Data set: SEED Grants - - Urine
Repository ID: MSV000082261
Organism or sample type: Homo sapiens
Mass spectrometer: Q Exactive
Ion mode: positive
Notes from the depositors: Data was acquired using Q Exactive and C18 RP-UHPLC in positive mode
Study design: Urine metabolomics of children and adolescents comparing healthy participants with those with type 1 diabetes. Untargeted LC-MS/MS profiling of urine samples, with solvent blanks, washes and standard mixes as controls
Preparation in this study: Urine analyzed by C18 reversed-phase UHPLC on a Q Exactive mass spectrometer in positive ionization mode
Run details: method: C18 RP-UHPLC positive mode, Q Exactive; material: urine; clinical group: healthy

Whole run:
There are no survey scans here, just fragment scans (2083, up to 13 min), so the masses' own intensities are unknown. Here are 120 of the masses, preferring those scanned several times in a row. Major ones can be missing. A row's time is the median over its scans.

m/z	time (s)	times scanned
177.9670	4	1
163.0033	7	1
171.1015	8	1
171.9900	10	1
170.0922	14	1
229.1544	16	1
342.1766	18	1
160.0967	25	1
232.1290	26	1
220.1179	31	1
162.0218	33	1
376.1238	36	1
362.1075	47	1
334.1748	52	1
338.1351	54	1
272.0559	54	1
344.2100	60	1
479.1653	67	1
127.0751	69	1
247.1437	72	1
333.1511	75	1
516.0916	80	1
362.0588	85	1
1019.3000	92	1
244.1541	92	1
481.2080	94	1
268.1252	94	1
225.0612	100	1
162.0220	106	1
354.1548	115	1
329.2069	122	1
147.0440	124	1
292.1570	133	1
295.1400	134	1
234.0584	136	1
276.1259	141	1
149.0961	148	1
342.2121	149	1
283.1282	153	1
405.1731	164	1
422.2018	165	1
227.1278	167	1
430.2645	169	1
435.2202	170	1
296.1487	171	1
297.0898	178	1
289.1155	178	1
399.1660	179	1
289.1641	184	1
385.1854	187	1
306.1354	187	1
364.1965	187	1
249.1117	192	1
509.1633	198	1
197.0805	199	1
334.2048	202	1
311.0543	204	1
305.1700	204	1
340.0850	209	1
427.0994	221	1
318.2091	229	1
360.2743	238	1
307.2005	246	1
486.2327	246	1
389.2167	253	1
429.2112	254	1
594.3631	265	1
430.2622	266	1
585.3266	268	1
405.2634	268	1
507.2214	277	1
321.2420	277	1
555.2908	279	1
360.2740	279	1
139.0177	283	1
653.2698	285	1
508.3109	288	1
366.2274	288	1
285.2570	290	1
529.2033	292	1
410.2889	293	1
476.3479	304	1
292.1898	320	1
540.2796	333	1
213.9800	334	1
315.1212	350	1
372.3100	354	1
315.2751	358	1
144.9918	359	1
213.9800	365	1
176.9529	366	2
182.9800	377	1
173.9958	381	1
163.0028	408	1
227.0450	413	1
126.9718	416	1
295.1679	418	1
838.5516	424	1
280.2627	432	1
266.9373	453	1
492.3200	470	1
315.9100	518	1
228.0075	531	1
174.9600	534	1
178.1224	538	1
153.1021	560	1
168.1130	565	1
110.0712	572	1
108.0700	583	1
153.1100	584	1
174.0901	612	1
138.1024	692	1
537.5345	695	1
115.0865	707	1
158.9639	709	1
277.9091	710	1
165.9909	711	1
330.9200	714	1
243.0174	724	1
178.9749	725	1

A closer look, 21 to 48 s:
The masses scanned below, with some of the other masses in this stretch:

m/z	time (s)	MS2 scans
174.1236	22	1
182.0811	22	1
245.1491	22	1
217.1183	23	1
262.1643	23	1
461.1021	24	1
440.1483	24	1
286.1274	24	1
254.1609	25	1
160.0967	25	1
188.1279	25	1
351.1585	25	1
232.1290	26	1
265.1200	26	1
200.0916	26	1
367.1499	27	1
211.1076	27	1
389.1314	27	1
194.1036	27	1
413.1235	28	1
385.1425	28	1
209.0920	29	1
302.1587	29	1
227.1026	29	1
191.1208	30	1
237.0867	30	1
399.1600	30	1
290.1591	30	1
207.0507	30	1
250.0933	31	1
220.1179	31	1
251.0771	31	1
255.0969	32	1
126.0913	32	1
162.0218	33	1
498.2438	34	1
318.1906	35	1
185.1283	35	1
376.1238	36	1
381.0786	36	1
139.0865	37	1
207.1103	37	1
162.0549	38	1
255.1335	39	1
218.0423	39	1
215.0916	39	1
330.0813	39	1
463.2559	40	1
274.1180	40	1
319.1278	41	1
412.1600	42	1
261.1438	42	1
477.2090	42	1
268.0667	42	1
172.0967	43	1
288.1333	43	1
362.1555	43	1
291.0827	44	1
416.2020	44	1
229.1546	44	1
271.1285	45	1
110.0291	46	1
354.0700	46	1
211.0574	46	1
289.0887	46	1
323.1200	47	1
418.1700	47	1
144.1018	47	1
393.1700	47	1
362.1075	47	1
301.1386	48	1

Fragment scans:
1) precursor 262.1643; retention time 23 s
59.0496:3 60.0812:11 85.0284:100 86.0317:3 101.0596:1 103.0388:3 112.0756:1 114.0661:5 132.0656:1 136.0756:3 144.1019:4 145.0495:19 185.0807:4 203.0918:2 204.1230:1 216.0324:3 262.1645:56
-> acylcarnitine; CAR 5:0;O; C12H23NO5; [M+H]+. Only the carbons, unsaturation and extra oxygens of the chain are known.
Fragment ions: 262.1645: C12H24NO5+ (precursor) | 145.0495: C6H9O4+ | 144.1019: C7H14NO2+ | 85.0284: C4H5O2+ | 60.0812: C3H10N+

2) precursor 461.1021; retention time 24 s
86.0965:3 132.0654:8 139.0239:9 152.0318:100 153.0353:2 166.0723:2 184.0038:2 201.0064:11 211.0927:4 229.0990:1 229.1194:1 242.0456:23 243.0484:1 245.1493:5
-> Ion formula probably C16H26N2NaO8S2+. Class: Carboxylic acids and derivatives.
Structure candidates for C8H13NO4S [2M+Na]+, most likely first: N-acetylalliin, C=CCS(=O)CC(NC(C)=O)C(=O)O (22%) | not listed (78%)
Fragment ions: 245.1493: C11H21N2O4+ | 152.0318: C5H7NNaO3+ | 132.0654: C5H10NO3+

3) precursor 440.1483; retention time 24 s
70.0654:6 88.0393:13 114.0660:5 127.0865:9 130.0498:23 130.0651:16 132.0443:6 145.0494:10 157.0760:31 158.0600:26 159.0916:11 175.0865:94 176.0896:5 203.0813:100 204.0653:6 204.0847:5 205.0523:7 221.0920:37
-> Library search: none. Formula candidates: C19H26N3O7S+, score 0.64. If right, neutral C19H25N3O7S, [M+H]+. Under C19H26N3O7S+: assigned product ions: 221.0920 C11H13N2O3+, 205.0523 C8H13O4S+, 204.0653 C11H10NO3+, 203.0813 C11H11N2O2+, 175.0865 C10H11N2O+, 159.0916 C10H11N2+, 158.0600 C10H8NO+, 157.0760 C10H9N2+, 145.0494 C6H9O4+, 132.0443 C8H6NO+, 130.0651 C9H8N+, 130.0498 C5H8NO3+, 127.0865 C6H11N2O+, 114.0660 C4H8N3O+, 88.0393 C3H6NO2+, 70.0654 C4H8N+.

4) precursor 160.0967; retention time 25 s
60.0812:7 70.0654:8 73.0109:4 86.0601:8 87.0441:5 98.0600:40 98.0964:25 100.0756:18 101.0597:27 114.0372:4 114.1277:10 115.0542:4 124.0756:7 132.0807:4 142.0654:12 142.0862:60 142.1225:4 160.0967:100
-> Likely formula C7H13NO3 ([M+H]+, ion C7H14NO3+).
Fragment ions: 160.0967: C7H14NO3+ (precursor) | 142.0862: C7H12NO2+ (loss of H2O) | 124.0756: C7H10NO+ (loss of 2 H2O) | 101.0597: C5H9O2+ (loss of C2H5NO) | 100.0756: C5H10NO+ (loss of C2H4O2) | 98.0964: C6H12N+ (loss of CH2O3) | 98.0600: C5H8NO+ (loss of C2H6O2) | 87.0441: C4H7O2+ (loss of C3H7NO) | 86.0601: C4H8NO+ (loss of C3H6O2) | 70.0654: C4H8N+ (loss of C3H6O3) | 60.0812: C3H10N+

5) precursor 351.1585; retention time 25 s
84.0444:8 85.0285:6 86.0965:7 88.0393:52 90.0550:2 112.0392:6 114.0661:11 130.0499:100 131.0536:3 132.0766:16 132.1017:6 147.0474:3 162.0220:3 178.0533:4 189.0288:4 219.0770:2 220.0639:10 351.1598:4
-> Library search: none. No formula scored well. Low-mass fragments fit 132.1017 C6H14NO2+, 130.0499 C5H8NO3+, 114.0661 C4H8N3O+, 112.0392 C5H6NO2+, 88.0393 C3H6NO2+, 86.0965 C5H12N+, 85.0285 C4H5O2+, 84.0444 C4H6NO+.

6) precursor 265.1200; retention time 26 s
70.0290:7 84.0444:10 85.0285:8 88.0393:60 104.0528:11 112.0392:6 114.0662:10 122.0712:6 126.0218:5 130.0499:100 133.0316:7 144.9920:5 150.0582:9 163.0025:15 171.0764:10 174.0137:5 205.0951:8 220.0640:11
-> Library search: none. No formula scored well. Low-mass fragments fit 171.0764 C7H11N2O3+, 130.0499 C5H8NO3+, 122.0712 C6H8N3+, 112.0392 C5H6NO2+, 88.0393 C3H6NO2+, 85.0285 C4H5O2+, 84.0444 C4H6NO+, 70.0290 C3H4NO+.

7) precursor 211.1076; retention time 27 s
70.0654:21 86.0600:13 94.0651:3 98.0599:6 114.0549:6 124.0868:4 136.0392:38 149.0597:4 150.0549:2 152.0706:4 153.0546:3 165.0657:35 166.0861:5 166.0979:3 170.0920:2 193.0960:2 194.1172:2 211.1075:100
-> Likely formula C10H14N2O3 ([M+H]+, ion C10H15N2O3+).
Fragment ions: 211.1075: C10H15N2O3+ (precursor) | 166.0861: C9H12NO2+ (loss of CH3NO) | 165.0657: C8H9N2O2+ (loss of C2H6O) | 153.0546: C8H9O3+ (loss of C2H6N2) | 152.0706: C8H10NO2+ (loss of C2H5NO) | 150.0549: C8H8NO2+ (loss of C2H7NO) | 149.0597: C9H9O2+ (loss of CH6N2O) | 136.0392: C7H6NO2+ (loss of C3H9NO) | 114.0549: C5H8NO2+ (loss of C5H7NO) | 98.0599: C5H8NO+ | 94.0651: C6H8N+ | 86.0600: C4H8NO+ | 70.0654: C4H8N+

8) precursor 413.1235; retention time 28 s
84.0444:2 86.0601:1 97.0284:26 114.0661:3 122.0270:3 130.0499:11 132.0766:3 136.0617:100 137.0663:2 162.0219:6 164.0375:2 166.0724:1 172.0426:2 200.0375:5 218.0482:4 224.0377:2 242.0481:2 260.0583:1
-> Likely formula C15H20N6O6S ([M+H]+, ion C15H21N6O6S+). Class: 5'-deoxyribonucleosides.
Structure candidates for C15H20N6O6S [M+H]+, most likely first: CC(=O)NC(CSCC1OC(n2cnc3c(N)ncnc32)C(O)C1O)C(=O)O (in silico) (22%) | not listed (78%)
Fragment ions: 200.0375: C8H10NO3S+ | 162.0219: C5H8NO3S+ | 136.0617: C5H6N5+ | 130.0499: C5H8NO3+ | 97.0284: C5H5O2+

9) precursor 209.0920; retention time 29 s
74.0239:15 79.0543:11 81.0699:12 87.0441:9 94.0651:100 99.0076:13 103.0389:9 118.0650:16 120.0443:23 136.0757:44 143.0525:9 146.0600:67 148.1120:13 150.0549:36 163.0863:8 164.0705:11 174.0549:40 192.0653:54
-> Putatively Kynurenine (C10H12N2O3, [M+H]+): Nc1ccccc1C(=O)CC(N)C(=O)O Regioisomers cannot be ruled out by MS2. Belongs to Organic oxygen compounds / Organooxygen compounds.
Fragment ions: 192.0653: C10H10NO3+ (loss of NH3) | 174.0549: C10H8NO2+ (loss of H2O + NH3) | 164.0705: C9H10NO2+ (loss of CH3NO) | 163.0863: C9H11N2O+ (loss of CH2O2) | 150.0549: C8H8NO2+ (loss of C2H5NO) | 146.0600: C9H8NO+ (loss of CH5NO2) | 136.0757: C8H10NO+ (piece *CC(=O)c1ccccc1N) | 120.0443: C7H6NO+ (piece *C(=O)c1ccccc1N) | 118.0650: C8H8N+ (loss of C2H5NO3) | 99.0076: C4H3O3+ | 94.0651: C6H8N+ (piece *c1ccccc1N) | 74.0239: C2H4NO2+

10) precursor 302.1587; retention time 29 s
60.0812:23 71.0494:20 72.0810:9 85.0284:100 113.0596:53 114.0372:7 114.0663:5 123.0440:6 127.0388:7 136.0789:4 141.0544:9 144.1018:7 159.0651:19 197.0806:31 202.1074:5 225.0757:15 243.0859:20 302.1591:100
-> Fragments are those of a acylcarnitine. Mass fits CAR 7:2;O2, C14H23NO6, as [M+H]+. The places of the oxygens and of any double bond are not determined.
Fragment ions: 302.1591: C14H24NO6+ (precursor) | 243.0859: C11H15O6+ (loss of C3H9N) | 225.0757: C11H13O5+ | 202.1074: C9H16NO4+ | 197.0806: C10H13O4+ | 159.0651: C7H11O4+ | 144.1018: C7H14NO2+ | 141.0544: C7H9O3+ | 127.0388: C6H7O3+ | 123.0440: C7H7O2+ | 113.0596: C6H9O2+ | 85.0284: C4H5O2+ | 72.0810: C4H10N+ | 71.0494: C4H7O+ | 60.0812: C3H10N+

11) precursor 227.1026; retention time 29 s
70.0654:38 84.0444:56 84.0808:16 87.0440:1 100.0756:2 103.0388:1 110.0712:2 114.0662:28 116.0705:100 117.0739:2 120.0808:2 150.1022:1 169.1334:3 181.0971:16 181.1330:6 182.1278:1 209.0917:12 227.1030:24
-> Putatively PyroGlu-Pro (C10H14N2O4, [M+H]+): O=C1CCC(C(=O)N2CCCC2C(=O)O)N1 Stereochemistry is not determined. Class: Organic acids and derivatives > Carboxylic acids and derivatives.
Fragment ions: 227.1030: C10H15N2O4+ (precursor) | 209.0917: C10H13N2O3+ (loss of H2O) | 181.0971: C9H13N2O2+ (loss of CH2O2) | 116.0705: C5H10NO2+ | 84.0808: C5H10N+ | 84.0444: C4H6NO+ (piece *C1CCC(=O)N1) | 70.0654: C4H8N+ pyrrolinium (proline/pyrrolidine immonium)

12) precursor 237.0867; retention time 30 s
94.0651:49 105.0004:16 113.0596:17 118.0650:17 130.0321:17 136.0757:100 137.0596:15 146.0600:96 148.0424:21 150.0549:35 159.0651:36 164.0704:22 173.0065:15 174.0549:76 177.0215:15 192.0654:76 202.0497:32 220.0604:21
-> Level 3: C11H12N2O4 | [M+H]+ | Formylkynurenine or isomer | NC(CC(=O)c1ccccc1NC=O)C(=O)O. Belongs to Organic oxygen compounds > Organooxygen compounds.
Fragment ions: 220.0604: C11H10NO4+ (loss of NH3) | 202.0497: C11H8NO3+ (loss of H2O + NH3) | 192.0654: C10H10NO3+ (loss of CH3NO) | 174.0549: C10H8NO2+ (loss of CH5NO2) | 164.0704: C9H10NO2+ (loss of C2H3NO2) | 150.0549: C8H8NO2+ (loss of C3H5NO2) | 146.0600: C9H8NO+ (loss of C2H5NO3) | 136.0757: C8H10NO+ | 118.0650: C8H8N+ | 94.0651: C6H8N+

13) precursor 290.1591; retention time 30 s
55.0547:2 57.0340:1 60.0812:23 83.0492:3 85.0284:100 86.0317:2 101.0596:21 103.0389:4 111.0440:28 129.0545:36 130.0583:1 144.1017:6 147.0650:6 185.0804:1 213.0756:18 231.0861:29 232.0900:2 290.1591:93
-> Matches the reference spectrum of CAR 6:1;O2: C13H23NO6, ion [M+H]+. Only the carbons, unsaturation and extra oxygens of the chain are known. Class: acylcarnitine.
Fragment ions: 290.1591: C13H24NO6+ (precursor) | 231.0861: C10H15O6+ (loss of C3H9N) | 213.0756: C10H13O5+ | 144.1017: C7H14NO2+ | 129.0545: C6H9O3+ | 111.0440: C6H7O2+ | 103.0389: C4H7O3+ | 101.0596: C5H9O2+ | 85.0284: C4H5O2+ | 83.0492: C5H7O+ | 60.0812: C3H10N+ | 57.0340: C3H5O+ | 55.0547: C4H7+

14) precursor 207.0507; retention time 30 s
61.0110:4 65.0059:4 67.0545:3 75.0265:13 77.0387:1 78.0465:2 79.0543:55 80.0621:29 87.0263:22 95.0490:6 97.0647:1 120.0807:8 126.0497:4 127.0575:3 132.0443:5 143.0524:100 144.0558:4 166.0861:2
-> Likely formula C8H14O2S2 ([M+H]+, ion C8H15O2S2+).
Fragment ions: 143.0524: C7H11OS+ (loss of CH4OS) | 95.0490: C6H7O+ | 87.0263: C4H7S+ | 79.0543: C6H7+ | 75.0265: C3H7S+ | 65.0059: CH5OS+

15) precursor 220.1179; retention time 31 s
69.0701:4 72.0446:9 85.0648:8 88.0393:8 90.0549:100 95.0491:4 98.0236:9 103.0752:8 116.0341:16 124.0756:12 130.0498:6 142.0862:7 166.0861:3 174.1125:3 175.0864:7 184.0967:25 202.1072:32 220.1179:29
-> [M+H]+ of pantothenic acid (C9H17NO5); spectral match. CC(C)(CO)C(O)C(=O)NCCC(=O)O. Belongs to Organooxygen compounds.
Fragment ions: 220.1179: C9H18NO5+ (precursor) | 202.1072: C9H16NO4+ (loss of H2O) | 184.0967: C9H14NO3+ (loss of 2 H2O) | 174.1125: C8H16NO3+ (loss of CH2O2) | 166.0861: C9H12NO2+ (loss of 3 H2O) | 142.0862: C7H12NO2+ (loss of C2H6O3) | 124.0756: C7H10NO+ | 116.0341: C4H6NO3+ (piece *C(=O)NCCC(=O)O) | 103.0752: C5H11O2+ (piece *C(O)C(C)(C)CO) | 98.0236: C4H4NO2+ | 95.0491: C6H7O+ | 90.0549: C3H8NO2+ | 85.0648: C5H9O+ | 72.0446: C3H6NO+ | 69.0701: C5H9+

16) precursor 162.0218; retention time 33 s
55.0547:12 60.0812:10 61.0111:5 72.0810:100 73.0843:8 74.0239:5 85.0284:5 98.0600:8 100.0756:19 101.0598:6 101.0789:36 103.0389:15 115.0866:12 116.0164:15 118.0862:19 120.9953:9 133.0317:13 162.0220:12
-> The ion is C5H8NO3S+. Some main peaks are unassigned, so the spectrum may be mixed.

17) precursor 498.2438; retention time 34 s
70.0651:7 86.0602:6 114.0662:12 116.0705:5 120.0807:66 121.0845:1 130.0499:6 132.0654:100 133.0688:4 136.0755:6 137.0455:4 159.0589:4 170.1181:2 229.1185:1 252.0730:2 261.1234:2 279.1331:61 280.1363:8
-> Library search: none. No formula scored well. Low-mass fragments fit 136.0755 C8H10NO+, 132.0654 C5H10NO3+, 130.0499 C5H8NO3+, 120.0807 C8H10N+, 116.0705 C5H10NO2+, 114.0662 C4H8N3O+, 86.0602 C4H8NO+, 70.0651 C4H8N+. Possible markers: 120.0807 (phenylalanine immonium).

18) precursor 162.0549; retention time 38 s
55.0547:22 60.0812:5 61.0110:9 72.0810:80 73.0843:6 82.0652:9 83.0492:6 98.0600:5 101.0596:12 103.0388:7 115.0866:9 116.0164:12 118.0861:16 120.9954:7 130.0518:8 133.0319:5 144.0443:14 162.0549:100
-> Ion formula probably C9H8NO2+.

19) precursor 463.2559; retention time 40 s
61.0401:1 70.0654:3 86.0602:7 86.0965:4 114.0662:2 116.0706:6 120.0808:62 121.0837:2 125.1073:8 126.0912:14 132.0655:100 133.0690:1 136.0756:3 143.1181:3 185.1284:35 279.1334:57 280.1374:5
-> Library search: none. No formula scored well. Low-mass fragments fit 132.0655 C5H10NO3+, 126.0912 C7H12NO+, 125.1073 C7H13N2+, 120.0808 C8H10N+, 116.0706 C5H10NO2+, 86.0602 C4H8NO+. Possible markers: 120.0808 (phenylalanine immonium).

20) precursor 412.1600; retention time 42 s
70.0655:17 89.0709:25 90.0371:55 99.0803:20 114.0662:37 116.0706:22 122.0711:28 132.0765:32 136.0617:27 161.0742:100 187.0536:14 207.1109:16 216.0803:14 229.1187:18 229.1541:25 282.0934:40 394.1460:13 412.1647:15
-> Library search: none. No formula scored well. Low-mass fragments fit 136.0617 C5H6N5+, 122.0711 C6H8N3+, 116.0706 C5H10NO2+, 114.0662 C4H8N3O+, 99.0803 C6H11O+, 89.0709 C3H9N2O+, 70.0655 C4H8N+. Possible markers: 136.0617 (protonated adenine), 70.0655 (proline immonium).

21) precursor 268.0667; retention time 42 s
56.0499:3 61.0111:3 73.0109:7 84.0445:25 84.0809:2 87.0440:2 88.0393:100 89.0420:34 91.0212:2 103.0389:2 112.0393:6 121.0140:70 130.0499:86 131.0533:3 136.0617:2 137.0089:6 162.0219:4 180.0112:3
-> [M+H]+ of C9H17NO4S2; a weak lead is CSCCCS(=O)CC(NC(C)=O)C(=O)O or something close to it. Class: Carboxylic acids and derivatives.
Structure candidates for C9H17NO4S2 [M+H]+, most likely first: CSCCCS(=O)CC(NC(C)=O)C(=O)O (35%) | not listed (65%)
Fragment ions: 137.0089: C4H9OS2+ | 130.0499: C5H8NO3+ | 121.0140: C4H9S2+ | 112.0393: C5H6NO2+ | 88.0393: C3H6NO2+ | 84.0445: C4H6NO+ | 73.0109: C3H5S+

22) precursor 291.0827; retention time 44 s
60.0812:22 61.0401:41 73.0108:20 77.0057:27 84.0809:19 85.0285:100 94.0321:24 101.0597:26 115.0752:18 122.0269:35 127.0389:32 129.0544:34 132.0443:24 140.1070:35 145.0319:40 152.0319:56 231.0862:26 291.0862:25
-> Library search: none. Formula candidates: C11H19N2O3S2+, score 0.55. If right, neutral C11H18N2O3S2, [M+H]+. Under C11H19N2O3S2+: fragments: 145.0319 C6H9O2S+, 140.1070 C8H14NO+, 132.0443 C8H6NO+, 129.0544 C6H9O3+, 127.0389 C6H7O3+, 122.0269 C3H8NO2S+, 115.0752 C6H11O2+, 101.0597 C5H9O2+, 94.0321 C2H8NOS+, 85.0285 C4H5O2+, 84.0809 C5H10N+, 77.0057 C2H5OS+, 73.0108 C3H5S+, 60.0812 C3H10N+.

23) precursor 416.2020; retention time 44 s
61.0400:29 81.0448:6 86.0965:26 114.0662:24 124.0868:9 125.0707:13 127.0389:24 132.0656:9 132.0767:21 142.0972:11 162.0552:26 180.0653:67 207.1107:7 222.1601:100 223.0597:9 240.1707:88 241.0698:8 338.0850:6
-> Likely formula C18H29N3O8 ([M+H]+, ion C18H30N3O8+).
Structure candidates for C18H29N3O8 [M+H]+, most likely first: CCCCCC(=O)NC(COC1OC(C(=O)O)C(O)C(O)C1O)Cc1cnc[nH]1 (in silico) (12%) | not listed (88%)
Fragment ions: 241.0698: C11H13O6+ | 240.1707: C12H22N3O2+ | 223.0597: C11H11O5+ | 222.1601: C12H20N3O+ | 180.0653: C9H10NO3+ | 162.0552: C9H8NO2+ | 142.0972: C6H12N3O+ | 132.0767: C4H10N3O2+ | 132.0656: C5H10NO3+ | 127.0389: C6H7O3+ | 125.0707: C6H9N2O+ | 124.0868: C6H10N3+ | 114.0662: C4H8N3O+ | 86.0965: C5H12N+ | 81.0448: C4H5N2+

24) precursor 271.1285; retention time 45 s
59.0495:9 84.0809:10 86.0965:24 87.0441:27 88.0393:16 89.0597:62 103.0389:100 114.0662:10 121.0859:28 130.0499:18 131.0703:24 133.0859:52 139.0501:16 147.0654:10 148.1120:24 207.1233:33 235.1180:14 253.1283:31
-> Ion formula probably C12H19N2O5+.
Fragment ions: 148.1120: C10H14N+ | 147.0654: C6H11O4+ | 139.0501: C6H7N2O2+ | 133.0859: C6H13O3+ | 131.0703: C6H11O3+ | 130.0499: C5H8NO3+ | 121.0859: C5H13O3+ | 103.0389: C4H7O3+ | 89.0597: C4H9O2+ | 88.0393: C3H6NO2+ | 87.0441: C4H7O2+ | 86.0965: C5H12N+ | 84.0809: C5H10N+ | 59.0495: C3H7O+

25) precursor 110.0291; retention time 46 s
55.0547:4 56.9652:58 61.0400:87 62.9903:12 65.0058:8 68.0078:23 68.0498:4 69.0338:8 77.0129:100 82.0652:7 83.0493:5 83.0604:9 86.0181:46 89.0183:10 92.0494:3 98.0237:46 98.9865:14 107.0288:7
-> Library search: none. No formula scored well.

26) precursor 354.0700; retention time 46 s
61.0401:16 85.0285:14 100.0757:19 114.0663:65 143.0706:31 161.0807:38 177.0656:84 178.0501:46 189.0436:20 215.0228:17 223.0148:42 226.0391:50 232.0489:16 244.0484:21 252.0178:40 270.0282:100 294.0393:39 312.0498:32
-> Reads as metal adduct ion.

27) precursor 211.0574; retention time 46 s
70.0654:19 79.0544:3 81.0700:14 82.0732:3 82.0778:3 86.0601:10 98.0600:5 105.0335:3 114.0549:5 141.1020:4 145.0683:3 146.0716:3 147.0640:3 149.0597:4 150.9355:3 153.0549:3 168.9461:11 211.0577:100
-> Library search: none. No formula scored well. Low-mass fragments fit 81.0700 C6H9+, 79.0544 C6H7+.

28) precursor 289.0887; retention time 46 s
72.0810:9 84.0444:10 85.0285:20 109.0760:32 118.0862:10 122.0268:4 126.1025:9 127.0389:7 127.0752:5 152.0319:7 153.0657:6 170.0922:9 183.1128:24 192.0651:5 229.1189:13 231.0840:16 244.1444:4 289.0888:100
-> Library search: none. No formula scored well. Low-mass fragments fit 170.0922 C7H12N3O2+, 153.0657 C7H9N2O2+, 127.0752 C7H11O2+, 127.0389 C6H7O3+, 126.1025 C6H12N3+, 85.0285 C4H5O2+, 84.0444 C4H6NO+, 72.0810 C4H10N+. Possible markers: 84.0444 (glutamate or glutamine fragment).

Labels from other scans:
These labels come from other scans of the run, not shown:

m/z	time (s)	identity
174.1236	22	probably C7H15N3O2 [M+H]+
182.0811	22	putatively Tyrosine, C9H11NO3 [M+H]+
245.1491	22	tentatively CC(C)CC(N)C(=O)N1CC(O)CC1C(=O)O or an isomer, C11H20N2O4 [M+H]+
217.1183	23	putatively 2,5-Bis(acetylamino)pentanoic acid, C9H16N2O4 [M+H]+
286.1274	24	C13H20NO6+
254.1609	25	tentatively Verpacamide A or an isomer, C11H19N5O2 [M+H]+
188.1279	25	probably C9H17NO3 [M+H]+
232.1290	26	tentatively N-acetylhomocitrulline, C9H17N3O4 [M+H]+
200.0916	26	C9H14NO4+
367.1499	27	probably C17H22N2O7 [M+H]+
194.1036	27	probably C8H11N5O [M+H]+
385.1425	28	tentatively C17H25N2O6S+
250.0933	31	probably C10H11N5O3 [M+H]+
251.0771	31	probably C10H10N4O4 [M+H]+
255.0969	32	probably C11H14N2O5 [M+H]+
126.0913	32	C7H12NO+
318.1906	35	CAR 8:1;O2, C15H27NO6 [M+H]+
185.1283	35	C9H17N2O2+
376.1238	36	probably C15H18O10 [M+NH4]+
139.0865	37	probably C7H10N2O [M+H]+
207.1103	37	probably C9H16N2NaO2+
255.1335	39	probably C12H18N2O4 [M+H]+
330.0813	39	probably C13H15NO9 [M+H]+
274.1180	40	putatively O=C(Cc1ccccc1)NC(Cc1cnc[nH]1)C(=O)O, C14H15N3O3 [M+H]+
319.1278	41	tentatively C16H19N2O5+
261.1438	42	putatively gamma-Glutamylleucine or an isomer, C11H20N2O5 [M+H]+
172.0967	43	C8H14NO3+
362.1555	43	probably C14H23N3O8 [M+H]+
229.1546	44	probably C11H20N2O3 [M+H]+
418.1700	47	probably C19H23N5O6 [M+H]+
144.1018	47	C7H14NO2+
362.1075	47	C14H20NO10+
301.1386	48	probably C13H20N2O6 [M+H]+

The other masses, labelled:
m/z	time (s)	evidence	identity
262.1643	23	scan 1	CAR 5:0;O, C12H23NO5 [M+H]+
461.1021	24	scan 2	tentatively C16H26N2NaO8S2+
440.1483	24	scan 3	not assigned
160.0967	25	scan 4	probably C7H13NO3 [M+H]+
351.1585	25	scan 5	not assigned
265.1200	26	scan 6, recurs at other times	not assigned (perhaps background, or a peak's tail)
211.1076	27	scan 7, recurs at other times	probably C10H14N2O3 [M+H]+ (perhaps background, or a peak's tail)
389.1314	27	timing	probably [M+Na]+ of the molecule that gives 367.1499 (C17H22N2O7)
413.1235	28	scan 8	probably C15H20N6O6S [M+H]+
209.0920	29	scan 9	putatively Kynurenine, C10H12N2O3 [M+H]+
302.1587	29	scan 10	CAR 7:2;O2, C14H23NO6 [M+H]+
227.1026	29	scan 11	putatively PyroGlu-Pro, C10H14N2O4 [M+H]+
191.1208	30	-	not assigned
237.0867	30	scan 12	tentatively Formylkynurenine or an isomer, C11H12N2O4 [M+H]+
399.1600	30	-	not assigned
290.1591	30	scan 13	putatively CAR 6:1;O2, C13H23NO6 [M+H]+
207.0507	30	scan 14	probably C8H14O2S2 [M+H]+
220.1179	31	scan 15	putatively pantothenic acid, C9H17NO5 [M+H]+
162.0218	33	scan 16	probably C5H8NO3S+ (the spectrum may be mixed)
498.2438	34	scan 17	not assigned
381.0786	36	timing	probably [M+Na]+ of the molecule that gives 376.1238 (C15H18O10)
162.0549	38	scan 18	tentatively C9H8NO2+
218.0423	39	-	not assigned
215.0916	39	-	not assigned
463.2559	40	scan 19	not assigned
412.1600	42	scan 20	not assigned
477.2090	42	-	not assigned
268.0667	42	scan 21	tentatively CSCCCS(=O)CC(NC(C)=O)C(=O)O or an isomer, C9H17NO4S2 [M+H]+
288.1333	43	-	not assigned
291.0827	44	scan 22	not assigned
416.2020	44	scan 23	probably C18H29N3O8 [M+H]+
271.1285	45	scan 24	tentatively C12H19N2O5+
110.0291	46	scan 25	not assigned
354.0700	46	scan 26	probably a metal adduct ion
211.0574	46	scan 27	not assigned
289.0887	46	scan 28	not assigned
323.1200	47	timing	probably [M+Na]+ of the molecule that gives 301.1386 (C13H20N2O6)
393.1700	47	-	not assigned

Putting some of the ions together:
- At 27 s, 2 masses probably come from one molecule, C17H22N2O7: 367.1499 [M+H]+ and 389.1314 [M+Na]+.
- At 36 s, 2 masses probably come from one molecule, C15H18O10: 376.1238 [M+NH4]+ and 381.0786 [M+Na]+.
- At 48 s, 2 masses probably come from one molecule, C13H20N2O6: 301.1386 [M+H]+ and 323.1200 [M+Na]+.